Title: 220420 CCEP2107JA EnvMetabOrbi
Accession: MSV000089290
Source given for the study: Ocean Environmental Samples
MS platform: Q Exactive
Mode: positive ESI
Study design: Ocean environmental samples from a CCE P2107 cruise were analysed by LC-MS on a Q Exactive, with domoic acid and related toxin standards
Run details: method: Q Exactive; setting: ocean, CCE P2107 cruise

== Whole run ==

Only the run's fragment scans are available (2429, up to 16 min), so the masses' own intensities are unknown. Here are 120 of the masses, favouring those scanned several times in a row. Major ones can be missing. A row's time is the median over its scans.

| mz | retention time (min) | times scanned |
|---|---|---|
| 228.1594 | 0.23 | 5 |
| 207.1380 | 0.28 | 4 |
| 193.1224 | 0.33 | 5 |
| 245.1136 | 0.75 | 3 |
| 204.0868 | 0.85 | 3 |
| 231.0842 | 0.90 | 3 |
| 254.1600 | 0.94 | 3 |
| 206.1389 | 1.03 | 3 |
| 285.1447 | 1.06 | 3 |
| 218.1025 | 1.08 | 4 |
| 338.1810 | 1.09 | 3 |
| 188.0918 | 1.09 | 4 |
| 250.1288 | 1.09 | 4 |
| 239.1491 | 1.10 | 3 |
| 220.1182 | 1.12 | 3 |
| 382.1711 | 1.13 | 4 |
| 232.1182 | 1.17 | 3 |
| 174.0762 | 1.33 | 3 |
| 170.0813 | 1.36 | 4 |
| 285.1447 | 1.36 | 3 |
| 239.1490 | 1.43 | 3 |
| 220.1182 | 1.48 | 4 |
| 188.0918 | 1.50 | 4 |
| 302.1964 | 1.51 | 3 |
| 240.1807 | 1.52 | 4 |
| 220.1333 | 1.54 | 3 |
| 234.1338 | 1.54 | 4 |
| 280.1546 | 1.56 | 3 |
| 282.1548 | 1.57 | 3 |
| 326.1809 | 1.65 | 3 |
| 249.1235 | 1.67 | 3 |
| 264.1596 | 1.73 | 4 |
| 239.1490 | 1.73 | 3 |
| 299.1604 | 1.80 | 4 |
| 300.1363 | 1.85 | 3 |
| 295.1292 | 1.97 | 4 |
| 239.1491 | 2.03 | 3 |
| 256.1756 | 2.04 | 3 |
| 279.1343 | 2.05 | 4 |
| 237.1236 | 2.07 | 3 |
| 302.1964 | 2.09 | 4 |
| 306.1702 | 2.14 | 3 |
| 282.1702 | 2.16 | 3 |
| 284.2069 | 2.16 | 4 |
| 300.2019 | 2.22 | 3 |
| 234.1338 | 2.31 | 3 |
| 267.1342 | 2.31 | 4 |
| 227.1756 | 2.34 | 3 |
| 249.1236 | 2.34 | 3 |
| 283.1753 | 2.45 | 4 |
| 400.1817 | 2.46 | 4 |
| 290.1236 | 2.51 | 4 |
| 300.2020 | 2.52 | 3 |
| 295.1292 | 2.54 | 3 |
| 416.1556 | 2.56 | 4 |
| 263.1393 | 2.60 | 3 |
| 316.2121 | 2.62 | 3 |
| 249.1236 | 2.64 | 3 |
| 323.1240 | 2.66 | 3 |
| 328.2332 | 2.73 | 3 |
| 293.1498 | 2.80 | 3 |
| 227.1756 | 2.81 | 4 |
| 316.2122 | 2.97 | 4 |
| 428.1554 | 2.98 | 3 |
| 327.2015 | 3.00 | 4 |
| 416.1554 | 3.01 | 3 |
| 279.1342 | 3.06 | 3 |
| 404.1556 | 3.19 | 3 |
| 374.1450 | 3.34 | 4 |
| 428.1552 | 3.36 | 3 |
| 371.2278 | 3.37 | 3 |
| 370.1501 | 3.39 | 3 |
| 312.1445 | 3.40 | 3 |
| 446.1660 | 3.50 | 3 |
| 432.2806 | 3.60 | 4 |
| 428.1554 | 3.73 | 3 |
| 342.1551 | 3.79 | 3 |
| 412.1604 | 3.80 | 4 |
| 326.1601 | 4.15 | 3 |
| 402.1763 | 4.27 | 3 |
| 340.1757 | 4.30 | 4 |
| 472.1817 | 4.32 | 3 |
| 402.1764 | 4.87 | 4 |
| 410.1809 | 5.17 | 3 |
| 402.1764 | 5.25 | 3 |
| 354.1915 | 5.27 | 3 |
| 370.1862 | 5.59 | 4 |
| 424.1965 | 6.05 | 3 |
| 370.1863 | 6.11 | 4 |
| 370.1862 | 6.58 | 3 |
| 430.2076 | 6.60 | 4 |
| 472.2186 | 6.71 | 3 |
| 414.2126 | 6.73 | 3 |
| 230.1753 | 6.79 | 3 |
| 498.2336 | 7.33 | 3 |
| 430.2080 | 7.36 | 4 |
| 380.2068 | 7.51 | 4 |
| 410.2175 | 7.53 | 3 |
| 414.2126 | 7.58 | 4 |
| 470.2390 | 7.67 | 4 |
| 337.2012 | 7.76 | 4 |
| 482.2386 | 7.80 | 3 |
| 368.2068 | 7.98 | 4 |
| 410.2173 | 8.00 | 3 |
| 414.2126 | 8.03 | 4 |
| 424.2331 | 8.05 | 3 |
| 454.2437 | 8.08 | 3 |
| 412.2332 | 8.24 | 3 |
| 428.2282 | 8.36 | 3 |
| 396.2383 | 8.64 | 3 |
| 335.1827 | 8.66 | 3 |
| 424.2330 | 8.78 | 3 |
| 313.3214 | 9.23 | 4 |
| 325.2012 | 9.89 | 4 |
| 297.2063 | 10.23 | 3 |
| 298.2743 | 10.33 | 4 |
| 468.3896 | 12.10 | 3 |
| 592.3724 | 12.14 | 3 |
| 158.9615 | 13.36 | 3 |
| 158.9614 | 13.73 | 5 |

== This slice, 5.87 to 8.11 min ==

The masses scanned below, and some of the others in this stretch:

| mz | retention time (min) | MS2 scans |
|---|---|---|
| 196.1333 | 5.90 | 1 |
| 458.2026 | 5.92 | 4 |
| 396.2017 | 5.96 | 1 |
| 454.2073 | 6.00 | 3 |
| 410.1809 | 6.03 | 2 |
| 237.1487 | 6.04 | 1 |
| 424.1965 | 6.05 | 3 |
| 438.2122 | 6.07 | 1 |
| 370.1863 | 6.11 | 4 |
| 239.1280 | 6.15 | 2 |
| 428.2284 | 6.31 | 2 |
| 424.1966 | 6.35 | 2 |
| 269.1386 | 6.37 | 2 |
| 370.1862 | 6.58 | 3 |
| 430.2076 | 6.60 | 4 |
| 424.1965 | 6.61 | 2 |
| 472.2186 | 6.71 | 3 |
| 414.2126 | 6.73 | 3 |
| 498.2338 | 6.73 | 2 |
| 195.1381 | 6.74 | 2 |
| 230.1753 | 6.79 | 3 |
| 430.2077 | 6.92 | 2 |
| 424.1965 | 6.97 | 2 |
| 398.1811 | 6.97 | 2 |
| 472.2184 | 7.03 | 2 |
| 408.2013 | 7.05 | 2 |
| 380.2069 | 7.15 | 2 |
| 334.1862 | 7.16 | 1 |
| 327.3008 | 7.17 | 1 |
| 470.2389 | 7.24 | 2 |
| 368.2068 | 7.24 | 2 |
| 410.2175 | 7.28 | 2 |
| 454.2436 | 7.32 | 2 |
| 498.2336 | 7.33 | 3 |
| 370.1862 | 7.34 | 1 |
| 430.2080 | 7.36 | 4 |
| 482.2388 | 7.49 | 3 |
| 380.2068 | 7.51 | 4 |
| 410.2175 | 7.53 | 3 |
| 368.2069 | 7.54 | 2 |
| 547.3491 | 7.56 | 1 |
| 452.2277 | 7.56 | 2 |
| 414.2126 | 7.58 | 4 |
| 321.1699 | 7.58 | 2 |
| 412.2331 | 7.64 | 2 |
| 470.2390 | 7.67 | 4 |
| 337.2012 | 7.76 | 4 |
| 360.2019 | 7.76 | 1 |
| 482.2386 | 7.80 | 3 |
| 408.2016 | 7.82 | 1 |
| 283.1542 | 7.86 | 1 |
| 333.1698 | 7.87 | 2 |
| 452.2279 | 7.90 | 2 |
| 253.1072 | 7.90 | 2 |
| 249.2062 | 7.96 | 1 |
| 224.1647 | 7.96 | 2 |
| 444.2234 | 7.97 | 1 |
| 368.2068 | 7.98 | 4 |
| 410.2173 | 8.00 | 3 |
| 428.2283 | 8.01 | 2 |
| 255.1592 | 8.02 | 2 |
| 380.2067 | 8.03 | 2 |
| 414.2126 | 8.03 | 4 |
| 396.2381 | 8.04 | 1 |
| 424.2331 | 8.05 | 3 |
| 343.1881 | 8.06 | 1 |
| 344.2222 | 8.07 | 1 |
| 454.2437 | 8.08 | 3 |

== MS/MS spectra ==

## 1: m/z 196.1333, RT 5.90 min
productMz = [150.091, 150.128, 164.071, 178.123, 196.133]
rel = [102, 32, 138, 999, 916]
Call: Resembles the [M+H]+ spectrum of Dimetofrine (CNCC(O)c1cc(OC)c(O)c(OC)c1, m/z 228.1230); the precursor differs by -O2. So [M+H]+ of C11H17NO2. Most simply two oxygens fewer, position undetermined. The link is tentative.
Annotated peaks: m/z 150.091 C9H12NO+; m/z 178.123 C11H16NO+; m/z 196.133 C11H18NO2+ precursor

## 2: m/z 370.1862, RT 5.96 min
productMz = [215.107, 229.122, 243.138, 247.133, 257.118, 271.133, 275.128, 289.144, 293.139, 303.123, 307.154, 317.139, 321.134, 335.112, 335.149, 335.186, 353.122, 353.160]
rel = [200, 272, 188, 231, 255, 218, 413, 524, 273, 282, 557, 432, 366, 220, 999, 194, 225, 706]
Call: Ion C18H28NO7+, likely [M+NH4]+ of C18H24O7; structure open.
Annotated peaks: m/z 229.122 C15H17O2+; m/z 243.138 C16H19O2+; m/z 247.133 C15H19O3+; m/z 257.118 C16H17O3+; m/z 271.133 C17H19O3+; m/z 275.128 C16H19O4+; m/z 289.144 C17H21O4+; m/z 293.139 C16H21O5+; m/z 303.123 C17H19O5+; m/z 307.154 C17H23O5+; m/z 317.139 C18H21O5+; m/z 321.134 C17H21O6+; m/z 335.149 C18H23O6+; m/z 353.160 C18H25O7+

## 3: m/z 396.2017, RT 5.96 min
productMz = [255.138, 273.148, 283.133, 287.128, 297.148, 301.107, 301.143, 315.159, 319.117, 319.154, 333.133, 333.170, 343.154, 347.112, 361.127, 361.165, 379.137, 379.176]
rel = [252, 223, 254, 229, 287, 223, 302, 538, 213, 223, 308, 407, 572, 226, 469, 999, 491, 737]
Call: Ion C20H30NO7+, likely [M+NH4]+ of C20H26O7; structure open.
Annotated peaks: m/z 255.138 C17H19O2+; m/z 273.148 C17H21O3+; m/z 283.133 C18H19O3+; m/z 287.128 C17H19O4+; m/z 297.148 C19H21O3+; m/z 301.107 C17H17O5+; m/z 301.143 C18H21O4+; m/z 315.159 C19H23O4+; m/z 319.117 C17H19O6+; m/z 319.154 C18H23O5+; m/z 333.133 C18H21O6+; m/z 333.170 C19H25O5+; m/z 343.154 C20H23O5+; m/z 361.165 C20H25O6+; m/z 379.176 C20H27O7+

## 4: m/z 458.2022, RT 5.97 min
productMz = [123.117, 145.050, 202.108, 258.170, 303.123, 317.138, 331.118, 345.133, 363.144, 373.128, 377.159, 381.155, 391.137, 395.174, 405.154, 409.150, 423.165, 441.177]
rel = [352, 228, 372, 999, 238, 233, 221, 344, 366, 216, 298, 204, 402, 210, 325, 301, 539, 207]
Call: The ion is C21H32NO10+.
Annotated peaks: m/z 123.117 C9H15+; m/z 145.050 C6H9O4+; m/z 202.108 C9H16NO4+; m/z 258.170 C13H24NO4+; m/z 317.138 C18H21O5+; m/z 331.118 C18H19O6+; m/z 345.133 C19H21O6+; m/z 363.144 C19H23O7+; m/z 373.128 C20H21O7+; m/z 377.159 C20H25O7+; m/z 381.155 C19H25O8+; m/z 405.154 C21H25O8+; m/z 409.150 C20H25O9+; m/z 423.165 C21H27O9+; m/z 441.177 C21H29O10+

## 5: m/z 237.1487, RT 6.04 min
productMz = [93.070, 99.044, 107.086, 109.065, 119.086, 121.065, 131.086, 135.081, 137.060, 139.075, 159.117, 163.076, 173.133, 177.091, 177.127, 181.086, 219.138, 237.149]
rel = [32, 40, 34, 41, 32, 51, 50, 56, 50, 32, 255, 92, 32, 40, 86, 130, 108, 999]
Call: Ion C14H21O3+, likely [M+H]+ of C14H20O3; structure open.
Annotated peaks: m/z 93.070 C7H9+; m/z 99.044 C5H7O2+; m/z 107.086 C8H11+; m/z 109.065 C7H9O+; m/z 119.086 C9H11+; m/z 121.065 C8H9O+; m/z 131.086 C10H11+; m/z 135.081 C9H11O+; m/z 137.060 C8H9O2+; m/z 139.075 C8H11O2+; m/z 159.117 C12H15+; m/z 163.076 C10H11O2+; m/z 173.133 C13H17+; m/z 177.091 C11H13O2+; m/z 177.127 C12H17O+; m/z 181.086 C10H13O3+; m/z 219.138 C14H19O2+; m/z 237.149 C14H21O3+ precursor

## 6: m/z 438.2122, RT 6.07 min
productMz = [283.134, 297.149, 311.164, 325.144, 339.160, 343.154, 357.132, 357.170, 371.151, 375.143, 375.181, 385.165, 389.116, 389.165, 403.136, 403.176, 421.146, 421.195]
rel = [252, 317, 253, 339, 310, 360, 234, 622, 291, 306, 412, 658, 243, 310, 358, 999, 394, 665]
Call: Ion C22H32NO8+, likely [M+NH4]+ of C22H28O8; structure open.
Annotated peaks: m/z 297.149 C19H21O3+; m/z 311.164 C20H23O3+; m/z 325.144 C20H21O4+; m/z 339.160 C21H23O4+; m/z 343.154 C20H23O5+; m/z 357.170 C21H25O5+; m/z 375.143 C20H23O7+; m/z 375.181 C21H27O6+; m/z 385.165 C22H25O6+; m/z 403.176 C22H27O7+

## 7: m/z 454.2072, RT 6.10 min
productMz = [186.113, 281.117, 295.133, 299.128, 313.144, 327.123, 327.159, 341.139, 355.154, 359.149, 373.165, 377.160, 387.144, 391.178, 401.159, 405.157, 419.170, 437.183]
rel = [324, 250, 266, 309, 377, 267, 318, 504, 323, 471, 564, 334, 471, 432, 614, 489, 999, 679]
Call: The ion is C22H32NO9+.
Annotated peaks: m/z 186.113 C9H16NO3+; m/z 295.133 C19H19O3+; m/z 313.144 C19H21O4+; m/z 327.123 C19H19O5+; m/z 327.159 C20H23O4+; m/z 341.139 C20H21O5+; m/z 355.154 C21H23O5+; m/z 359.149 C20H23O6+; m/z 373.165 C21H25O6+; m/z 377.160 C20H25O7+; m/z 387.144 C21H23O7+; m/z 401.159 C22H25O7+; m/z 419.170 C22H27O8+

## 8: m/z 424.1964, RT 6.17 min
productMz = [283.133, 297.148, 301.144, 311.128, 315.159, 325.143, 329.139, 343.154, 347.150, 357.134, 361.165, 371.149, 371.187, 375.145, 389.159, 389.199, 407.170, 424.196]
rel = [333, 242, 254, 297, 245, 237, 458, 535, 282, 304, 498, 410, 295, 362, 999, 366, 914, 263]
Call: Ion C21H30NO8+, likely [M+NH4]+ of C21H26O8; structure open.
Annotated peaks: m/z 283.133 C18H19O3+; m/z 297.148 C19H21O3+; m/z 301.144 C18H21O4+; m/z 311.128 C19H19O4+; m/z 315.159 C19H23O4+; m/z 325.143 C20H21O4+; m/z 329.139 C19H21O5+; m/z 343.154 C20H23O5+; m/z 347.150 C19H23O6+; m/z 357.134 C20H21O6+; m/z 361.165 C20H25O6+; m/z 371.149 C21H23O6+; m/z 375.145 C20H23O7+; m/z 389.159 C21H25O7+; m/z 407.170 C21H27O8+; m/z 424.196 C21H30NO8+ precursor

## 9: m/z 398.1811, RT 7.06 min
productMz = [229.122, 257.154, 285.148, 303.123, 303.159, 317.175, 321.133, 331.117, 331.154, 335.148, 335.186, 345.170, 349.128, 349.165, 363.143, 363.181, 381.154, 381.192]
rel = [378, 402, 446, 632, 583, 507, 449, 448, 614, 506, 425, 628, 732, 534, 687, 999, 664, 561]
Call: Ion C19H28NO8+, likely [M+NH4]+ of C19H24O8; structure open.
Annotated peaks: m/z 229.122 C15H17O2+; m/z 257.154 C17H21O2+; m/z 285.148 C18H21O3+; m/z 303.123 C17H19O5+; m/z 303.159 C18H23O4+; m/z 321.133 C17H21O6+; m/z 331.117 C18H19O6+; m/z 335.148 C18H23O6+; m/z 349.128 C18H21O7+

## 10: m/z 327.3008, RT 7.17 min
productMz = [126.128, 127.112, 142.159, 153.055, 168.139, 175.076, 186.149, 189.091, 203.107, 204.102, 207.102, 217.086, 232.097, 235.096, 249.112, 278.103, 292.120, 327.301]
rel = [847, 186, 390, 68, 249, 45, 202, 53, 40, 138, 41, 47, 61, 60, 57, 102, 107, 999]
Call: Ion C19H39N2O2+, likely [M+H]+ of C19H38N2O2; structure open.
Annotated peaks: m/z 126.128 C8H16N+; m/z 127.112 C8H15O+; m/z 142.159 C9H20N+; m/z 168.139 C10H18NO+; m/z 186.149 C10H20NO2+; m/z 327.301 C19H39N2O2+ precursor

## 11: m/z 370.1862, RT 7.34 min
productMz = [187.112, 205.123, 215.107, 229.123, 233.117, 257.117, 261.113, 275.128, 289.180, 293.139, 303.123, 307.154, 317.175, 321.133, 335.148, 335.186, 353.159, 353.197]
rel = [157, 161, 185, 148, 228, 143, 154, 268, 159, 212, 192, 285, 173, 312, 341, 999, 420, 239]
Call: Ion C18H28NO7+, likely [M+NH4]+ of C18H24O7; structure open.
Annotated peaks: m/z 187.112 C13H15O+; m/z 205.123 C13H17O2+; m/z 229.123 C15H17O2+; m/z 233.117 C14H17O3+; m/z 257.117 C16H17O3+; m/z 261.113 C15H17O4+; m/z 275.128 C16H19O4+; m/z 293.139 C16H21O5+; m/z 303.123 C17H19O5+; m/z 307.154 C17H23O5+; m/z 321.133 C17H21O6+; m/z 353.159 C18H25O7+

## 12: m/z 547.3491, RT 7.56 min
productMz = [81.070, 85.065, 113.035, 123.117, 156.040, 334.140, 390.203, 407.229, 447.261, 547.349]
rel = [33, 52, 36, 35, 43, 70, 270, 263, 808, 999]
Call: Tentative composition C29H47N4O6+.
Annotated peaks: m/z 81.070 C6H9+; m/z 85.065 C5H9O+; m/z 113.035 C4H5N2O2+; m/z 123.117 C9H15+; m/z 156.040 C5H6N3O3+; m/z 334.140 C16H20N3O5+; m/z 390.203 C20H28N3O5+; m/z 407.229 C20H31N4O5+; m/z 447.261 C23H35N4O5+; m/z 547.349 C29H47N4O6+ precursor
Chance of each structure for C29H46N4O6 [M+H]+: Glidobactin B, CCCCCC=CCCC=CC=CC(=O)NC(C(=O)NC1CC(O)CCNC(=O)C=CC(C)NC1=O)C(C)O (0.29); none of these (0.71)

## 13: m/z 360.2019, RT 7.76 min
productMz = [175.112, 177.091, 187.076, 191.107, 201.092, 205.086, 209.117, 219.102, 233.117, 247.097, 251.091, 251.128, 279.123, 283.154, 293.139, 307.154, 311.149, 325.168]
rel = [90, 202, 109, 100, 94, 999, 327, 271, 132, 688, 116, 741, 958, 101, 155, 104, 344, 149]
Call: Reads as calcium adduct ion (CaC12H33N4O4Na+).

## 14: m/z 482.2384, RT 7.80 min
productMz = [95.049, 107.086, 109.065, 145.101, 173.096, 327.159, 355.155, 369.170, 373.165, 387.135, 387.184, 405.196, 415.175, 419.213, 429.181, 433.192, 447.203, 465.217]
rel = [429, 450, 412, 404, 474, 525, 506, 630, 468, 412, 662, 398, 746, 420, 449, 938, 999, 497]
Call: Ion C24H36NO9+, likely [M+NH4]+ of C24H32O9; structure open.
Annotated peaks: m/z 95.049 C6H7O+; m/z 107.086 C8H11+; m/z 109.065 C7H9O+; m/z 145.101 C11H13+; m/z 173.096 C12H13O+; m/z 355.155 C21H23O5+; m/z 369.170 C22H25O5+; m/z 373.165 C21H25O6+; m/z 415.175 C23H27O7+

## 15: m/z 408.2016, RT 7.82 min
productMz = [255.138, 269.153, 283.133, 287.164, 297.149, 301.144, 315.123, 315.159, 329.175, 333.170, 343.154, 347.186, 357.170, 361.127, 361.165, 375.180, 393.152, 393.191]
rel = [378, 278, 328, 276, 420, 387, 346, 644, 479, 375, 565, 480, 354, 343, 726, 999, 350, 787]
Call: The ion is C21H30NO7+. This ion alone may not settle the call.
Annotated peaks: m/z 255.138 C17H19O2+; m/z 269.153 C18H21O2+; m/z 283.133 C18H19O3+; m/z 287.164 C18H23O3+; m/z 297.149 C19H21O3+; m/z 301.144 C18H21O4+; m/z 315.123 C18H19O5+; m/z 315.159 C19H23O4+; m/z 329.175 C20H25O4+; m/z 333.170 C19H25O5+; m/z 343.154 C20H23O5+; m/z 347.186 C20H27O5+; m/z 361.165 C20H25O6+

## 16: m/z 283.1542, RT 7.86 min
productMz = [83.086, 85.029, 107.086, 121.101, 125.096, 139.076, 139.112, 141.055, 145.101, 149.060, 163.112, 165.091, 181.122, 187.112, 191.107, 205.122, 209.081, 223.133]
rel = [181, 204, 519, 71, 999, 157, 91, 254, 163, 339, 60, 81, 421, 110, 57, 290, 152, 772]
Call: Ion C15H23O5+, likely [M+H]+ of C15H22O5; structure open.
Annotated peaks: m/z 83.086 C6H11+; m/z 85.029 C4H5O2+; m/z 107.086 C8H11+; m/z 121.101 C9H13+; m/z 125.096 C8H13O+; m/z 139.076 C8H11O2+; m/z 139.112 C9H15O+; m/z 141.055 C7H9O3+; m/z 145.101 C11H13+; m/z 149.060 C9H9O2+; m/z 163.112 C11H15O+; m/z 165.091 C10H13O2+; m/z 181.122 C11H17O2+; m/z 187.112 C13H15O+; m/z 191.107 C12H15O2+; m/z 205.122 C13H17O2+; m/z 209.081 C11H13O4+; m/z 223.133 C13H19O3+

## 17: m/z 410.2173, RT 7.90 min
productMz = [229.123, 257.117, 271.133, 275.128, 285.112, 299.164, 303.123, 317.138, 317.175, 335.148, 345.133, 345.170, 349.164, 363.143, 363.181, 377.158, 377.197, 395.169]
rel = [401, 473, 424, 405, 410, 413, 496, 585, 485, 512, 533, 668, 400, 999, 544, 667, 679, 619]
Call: Ion C21H32NO7+, likely [M+NH4]+ of C21H28O7; structure open. A better scan would help confirm this.
Annotated peaks: m/z 229.123 C15H17O2+; m/z 275.128 C16H19O4+; m/z 299.164 C19H23O3+; m/z 317.138 C18H21O5+; m/z 317.175 C19H25O4+; m/z 335.148 C18H23O6+; m/z 345.170 C20H25O5+; m/z 349.164 C19H25O6+; m/z 363.181 C20H27O6+

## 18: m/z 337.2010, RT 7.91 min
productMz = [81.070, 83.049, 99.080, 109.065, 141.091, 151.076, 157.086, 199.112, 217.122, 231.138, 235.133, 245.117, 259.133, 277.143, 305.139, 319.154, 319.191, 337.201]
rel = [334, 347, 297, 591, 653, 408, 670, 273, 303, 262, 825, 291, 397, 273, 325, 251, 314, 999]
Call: Tentative composition C19H29O5+.
Annotated peaks: m/z 81.070 C6H9+; m/z 83.049 C5H7O+; m/z 99.080 C6H11O+; m/z 109.065 C7H9O+; m/z 141.091 C8H13O2+; m/z 151.076 C9H11O2+; m/z 157.086 C8H13O3+; m/z 217.122 C14H17O2+; m/z 231.138 C15H19O2+; m/z 235.133 C14H19O3+; m/z 259.133 C16H19O3+; m/z 277.143 C16H21O4+; m/z 319.191 C19H27O4+; m/z 337.201 C19H29O5+ precursor

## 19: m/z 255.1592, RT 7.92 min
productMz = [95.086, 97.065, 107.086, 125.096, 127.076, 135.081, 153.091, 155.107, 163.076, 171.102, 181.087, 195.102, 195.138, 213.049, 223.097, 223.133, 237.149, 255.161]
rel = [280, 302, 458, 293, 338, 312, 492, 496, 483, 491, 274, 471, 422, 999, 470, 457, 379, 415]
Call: Ion C14H23O4+, likely [M+H]+ of C14H22O4; structure open.
Annotated peaks: m/z 95.086 C7H11+; m/z 97.065 C6H9O+; m/z 107.086 C8H11+; m/z 125.096 C8H13O+; m/z 127.076 C7H11O2+; m/z 135.081 C9H11O+; m/z 153.091 C9H13O2+; m/z 155.107 C9H15O2+; m/z 171.102 C9H15O3+; m/z 181.087 C10H13O3+; m/z 195.102 C11H15O3+; m/z 195.138 C12H19O2+; m/z 223.133 C13H19O3+; m/z 237.149 C14H21O3+; m/z 255.161 C14H23O4+ precursor

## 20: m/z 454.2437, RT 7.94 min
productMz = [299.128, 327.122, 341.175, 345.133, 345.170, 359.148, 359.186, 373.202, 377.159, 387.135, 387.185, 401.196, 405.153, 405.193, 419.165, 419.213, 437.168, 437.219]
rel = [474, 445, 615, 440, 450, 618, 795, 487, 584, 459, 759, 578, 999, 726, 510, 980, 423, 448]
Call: The ion is C23H36NO8+.

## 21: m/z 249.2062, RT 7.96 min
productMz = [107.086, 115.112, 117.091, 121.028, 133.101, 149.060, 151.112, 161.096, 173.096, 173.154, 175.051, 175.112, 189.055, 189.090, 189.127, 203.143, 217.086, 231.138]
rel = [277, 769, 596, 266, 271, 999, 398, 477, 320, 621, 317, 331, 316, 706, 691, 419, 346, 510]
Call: Ion C13H29O4+, likely [M+H]+ of C13H28O4; structure open. Much of the strong signal is not assigned to this ion.

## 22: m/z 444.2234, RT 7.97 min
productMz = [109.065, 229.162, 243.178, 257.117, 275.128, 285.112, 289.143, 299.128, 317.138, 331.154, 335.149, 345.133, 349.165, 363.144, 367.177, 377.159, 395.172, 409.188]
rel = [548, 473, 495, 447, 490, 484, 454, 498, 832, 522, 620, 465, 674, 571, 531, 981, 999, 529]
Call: Ion C21H34NO9+, likely [M+NH4]+ of C21H30O9; structure open.
Annotated peaks: m/z 109.065 C7H9O+; m/z 299.128 C18H19O4+; m/z 317.138 C18H21O5+; m/z 331.154 C19H23O5+; m/z 335.149 C18H23O6+; m/z 345.133 C19H21O6+; m/z 349.165 C19H25O6+; m/z 363.144 C19H23O7+; m/z 377.159 C20H25O7+

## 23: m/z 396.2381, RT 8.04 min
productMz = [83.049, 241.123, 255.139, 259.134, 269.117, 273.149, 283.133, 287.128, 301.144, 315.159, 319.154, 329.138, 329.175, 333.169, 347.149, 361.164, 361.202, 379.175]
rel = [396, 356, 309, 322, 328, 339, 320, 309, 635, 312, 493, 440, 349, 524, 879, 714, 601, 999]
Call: Ion C21H34NO6+, likely [M+NH4]+ of C21H30O6; structure open. A better scan would help confirm this.
Annotated peaks: m/z 83.049 C5H7O+; m/z 283.133 C18H19O3+; m/z 301.144 C18H21O4+; m/z 315.159 C19H23O4+; m/z 319.154 C18H23O5+; m/z 329.175 C20H25O4+; m/z 333.169 C19H25O5+; m/z 361.202 C21H29O5+

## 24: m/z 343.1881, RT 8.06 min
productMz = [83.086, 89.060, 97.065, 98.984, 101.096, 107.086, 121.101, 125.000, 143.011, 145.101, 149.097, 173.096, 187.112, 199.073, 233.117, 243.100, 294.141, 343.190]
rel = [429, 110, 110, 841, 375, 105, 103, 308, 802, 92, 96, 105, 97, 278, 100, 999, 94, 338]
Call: Tentatively bis(2-butoxyethyl) 2-hydroxyethyl phosphate, CCCCOCCOP(=O)(OCCO)OCCOCCCC or a related isomer (C14H31O7P, [M+H]+).
Annotated peaks: m/z 83.086 C6H11+; m/z 89.060 C4H9O2+; m/z 97.065 C6H9O+; m/z 98.984 H4O4P+; m/z 101.096 C6H13O+; m/z 107.086 C8H11+; m/z 121.101 C9H13+; m/z 125.000 C2H6O4P+; m/z 143.011 C2H8O5P+; m/z 145.101 C11H13+; m/z 149.097 C10H13O+; m/z 173.096 C12H13O+; m/z 187.112 C13H15O+; m/z 199.073 C6H16O5P+; m/z 243.100 C8H20O6P+; m/z 343.190 C14H32O7P+ precursor
Chance of each structure for C14H31O7P [M+H]+: bis(2-butoxyethyl) 2-hydroxyethyl phosphate, CCCCOCCOP(=O)(OCCO)OCCOCCCC (0.18); none of these (0.82)

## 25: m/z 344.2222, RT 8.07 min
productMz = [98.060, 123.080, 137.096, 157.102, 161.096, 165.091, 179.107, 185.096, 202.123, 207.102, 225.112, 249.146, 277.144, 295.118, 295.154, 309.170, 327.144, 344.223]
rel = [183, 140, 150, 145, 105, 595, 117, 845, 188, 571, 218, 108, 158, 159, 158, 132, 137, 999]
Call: Tentative composition C21H30NO3+.
Annotated peaks: m/z 98.060 C5H8NO+; m/z 123.080 C8H11O+; m/z 137.096 C9H13O+; m/z 157.102 C12H13+; m/z 161.096 C11H13O+; m/z 165.091 C10H13O2+; m/z 179.107 C11H15O2+; m/z 185.096 C13H13O+; m/z 202.123 C13H16NO+; m/z 207.102 C12H15O3+; m/z 344.223 C21H30NO3+ precursor

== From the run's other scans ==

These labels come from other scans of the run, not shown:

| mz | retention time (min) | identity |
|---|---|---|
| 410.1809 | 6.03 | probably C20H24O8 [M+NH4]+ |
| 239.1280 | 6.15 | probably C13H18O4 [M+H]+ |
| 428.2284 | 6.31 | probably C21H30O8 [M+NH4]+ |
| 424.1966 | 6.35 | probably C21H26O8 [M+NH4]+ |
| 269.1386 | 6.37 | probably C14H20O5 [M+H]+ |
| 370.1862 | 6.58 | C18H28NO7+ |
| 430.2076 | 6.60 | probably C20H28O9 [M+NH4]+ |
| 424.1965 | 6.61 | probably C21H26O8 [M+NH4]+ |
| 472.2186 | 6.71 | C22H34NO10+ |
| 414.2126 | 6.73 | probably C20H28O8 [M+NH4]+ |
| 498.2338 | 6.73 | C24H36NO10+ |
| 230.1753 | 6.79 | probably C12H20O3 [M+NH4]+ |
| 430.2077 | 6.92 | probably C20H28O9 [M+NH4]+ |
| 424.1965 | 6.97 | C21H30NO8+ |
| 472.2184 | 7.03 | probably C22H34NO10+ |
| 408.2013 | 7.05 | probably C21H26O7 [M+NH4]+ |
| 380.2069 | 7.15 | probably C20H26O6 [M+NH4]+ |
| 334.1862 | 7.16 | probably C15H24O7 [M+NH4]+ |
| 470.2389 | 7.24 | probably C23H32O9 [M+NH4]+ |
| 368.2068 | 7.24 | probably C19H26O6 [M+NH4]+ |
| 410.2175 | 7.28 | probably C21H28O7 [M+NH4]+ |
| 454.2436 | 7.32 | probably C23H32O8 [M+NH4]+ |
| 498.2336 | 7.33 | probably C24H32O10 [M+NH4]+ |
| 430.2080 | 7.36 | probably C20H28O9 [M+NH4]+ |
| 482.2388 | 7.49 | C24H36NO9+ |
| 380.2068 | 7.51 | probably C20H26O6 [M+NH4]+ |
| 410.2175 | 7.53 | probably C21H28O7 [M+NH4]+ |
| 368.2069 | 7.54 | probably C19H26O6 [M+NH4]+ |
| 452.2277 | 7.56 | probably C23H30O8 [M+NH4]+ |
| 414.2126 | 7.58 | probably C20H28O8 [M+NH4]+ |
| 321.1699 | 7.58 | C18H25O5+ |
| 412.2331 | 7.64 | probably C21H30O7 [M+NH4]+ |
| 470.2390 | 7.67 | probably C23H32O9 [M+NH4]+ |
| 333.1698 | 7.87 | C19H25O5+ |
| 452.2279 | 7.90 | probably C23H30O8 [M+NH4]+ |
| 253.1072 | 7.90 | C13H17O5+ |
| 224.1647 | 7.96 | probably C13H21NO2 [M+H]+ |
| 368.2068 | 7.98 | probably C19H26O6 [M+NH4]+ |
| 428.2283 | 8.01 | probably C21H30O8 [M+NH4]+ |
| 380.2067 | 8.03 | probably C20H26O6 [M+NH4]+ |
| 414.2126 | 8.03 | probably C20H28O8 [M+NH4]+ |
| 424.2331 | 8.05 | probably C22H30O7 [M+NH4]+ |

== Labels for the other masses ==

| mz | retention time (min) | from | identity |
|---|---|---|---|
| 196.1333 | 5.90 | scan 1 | probably C11H17NO2 [M+H]+ |
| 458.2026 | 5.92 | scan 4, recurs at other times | C21H32NO10+ (perhaps background, or a peak's tail) |
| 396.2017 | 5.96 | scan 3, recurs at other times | probably C20H26O7 [M+NH4]+ (perhaps background, or a peak's tail) |
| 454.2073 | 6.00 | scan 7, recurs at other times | C22H32NO9+ (perhaps background, or a peak's tail) |
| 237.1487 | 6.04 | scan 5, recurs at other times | probably C14H20O3 [M+H]+ (perhaps background, or a peak's tail) |
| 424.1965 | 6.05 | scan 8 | probably C21H26O8 [M+NH4]+ |
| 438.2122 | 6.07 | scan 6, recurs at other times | probably C22H28O8 [M+NH4]+ (perhaps background, or a peak's tail) |
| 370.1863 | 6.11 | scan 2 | probably C18H24O7 [M+NH4]+ |
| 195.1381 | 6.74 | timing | probably [M+H-H2O]+ of the molecule that gives 230.1753 (C12H20O3) |
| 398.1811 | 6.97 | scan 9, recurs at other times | probably C19H24O8 [M+NH4]+ (perhaps background, or a peak's tail) |
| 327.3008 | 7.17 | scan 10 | probably C19H38N2O2 [M+H]+ |
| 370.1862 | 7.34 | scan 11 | probably C18H24O7 [M+NH4]+ |
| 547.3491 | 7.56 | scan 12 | tentatively C29H47N4O6+ |
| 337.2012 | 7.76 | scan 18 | tentatively C19H29O5+ |
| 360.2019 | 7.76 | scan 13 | probably a calcium adduct ion |
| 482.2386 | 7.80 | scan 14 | probably C24H32O9 [M+NH4]+ |
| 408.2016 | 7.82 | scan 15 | probably C21H30NO7+ |
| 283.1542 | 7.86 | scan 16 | probably C15H22O5 [M+H]+ |
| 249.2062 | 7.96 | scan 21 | probably C13H28O4 [M+H]+ (the spectrum may be mixed) |
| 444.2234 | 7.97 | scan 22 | probably C21H30O9 [M+NH4]+ |
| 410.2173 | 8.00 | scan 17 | probably C21H28O7 [M+NH4]+ |
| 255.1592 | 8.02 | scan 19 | probably C14H22O4 [M+H]+ |
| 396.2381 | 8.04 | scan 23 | probably C21H30O6 [M+NH4]+ |
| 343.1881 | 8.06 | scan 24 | tentatively bis(2-butoxyethyl) 2-hydroxyethyl phosphate or an isomer, C14H31O7P [M+H]+, usually a lab contaminant |
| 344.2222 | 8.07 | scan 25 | tentatively C21H30NO3+ |
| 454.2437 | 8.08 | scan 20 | probably C23H36NO8+ |

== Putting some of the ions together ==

- At 6.79 min, 2 masses probably come from one molecule, C12H20O3: 230.1753 [M+NH4]+ and 195.1381 [M+H-H2O]+.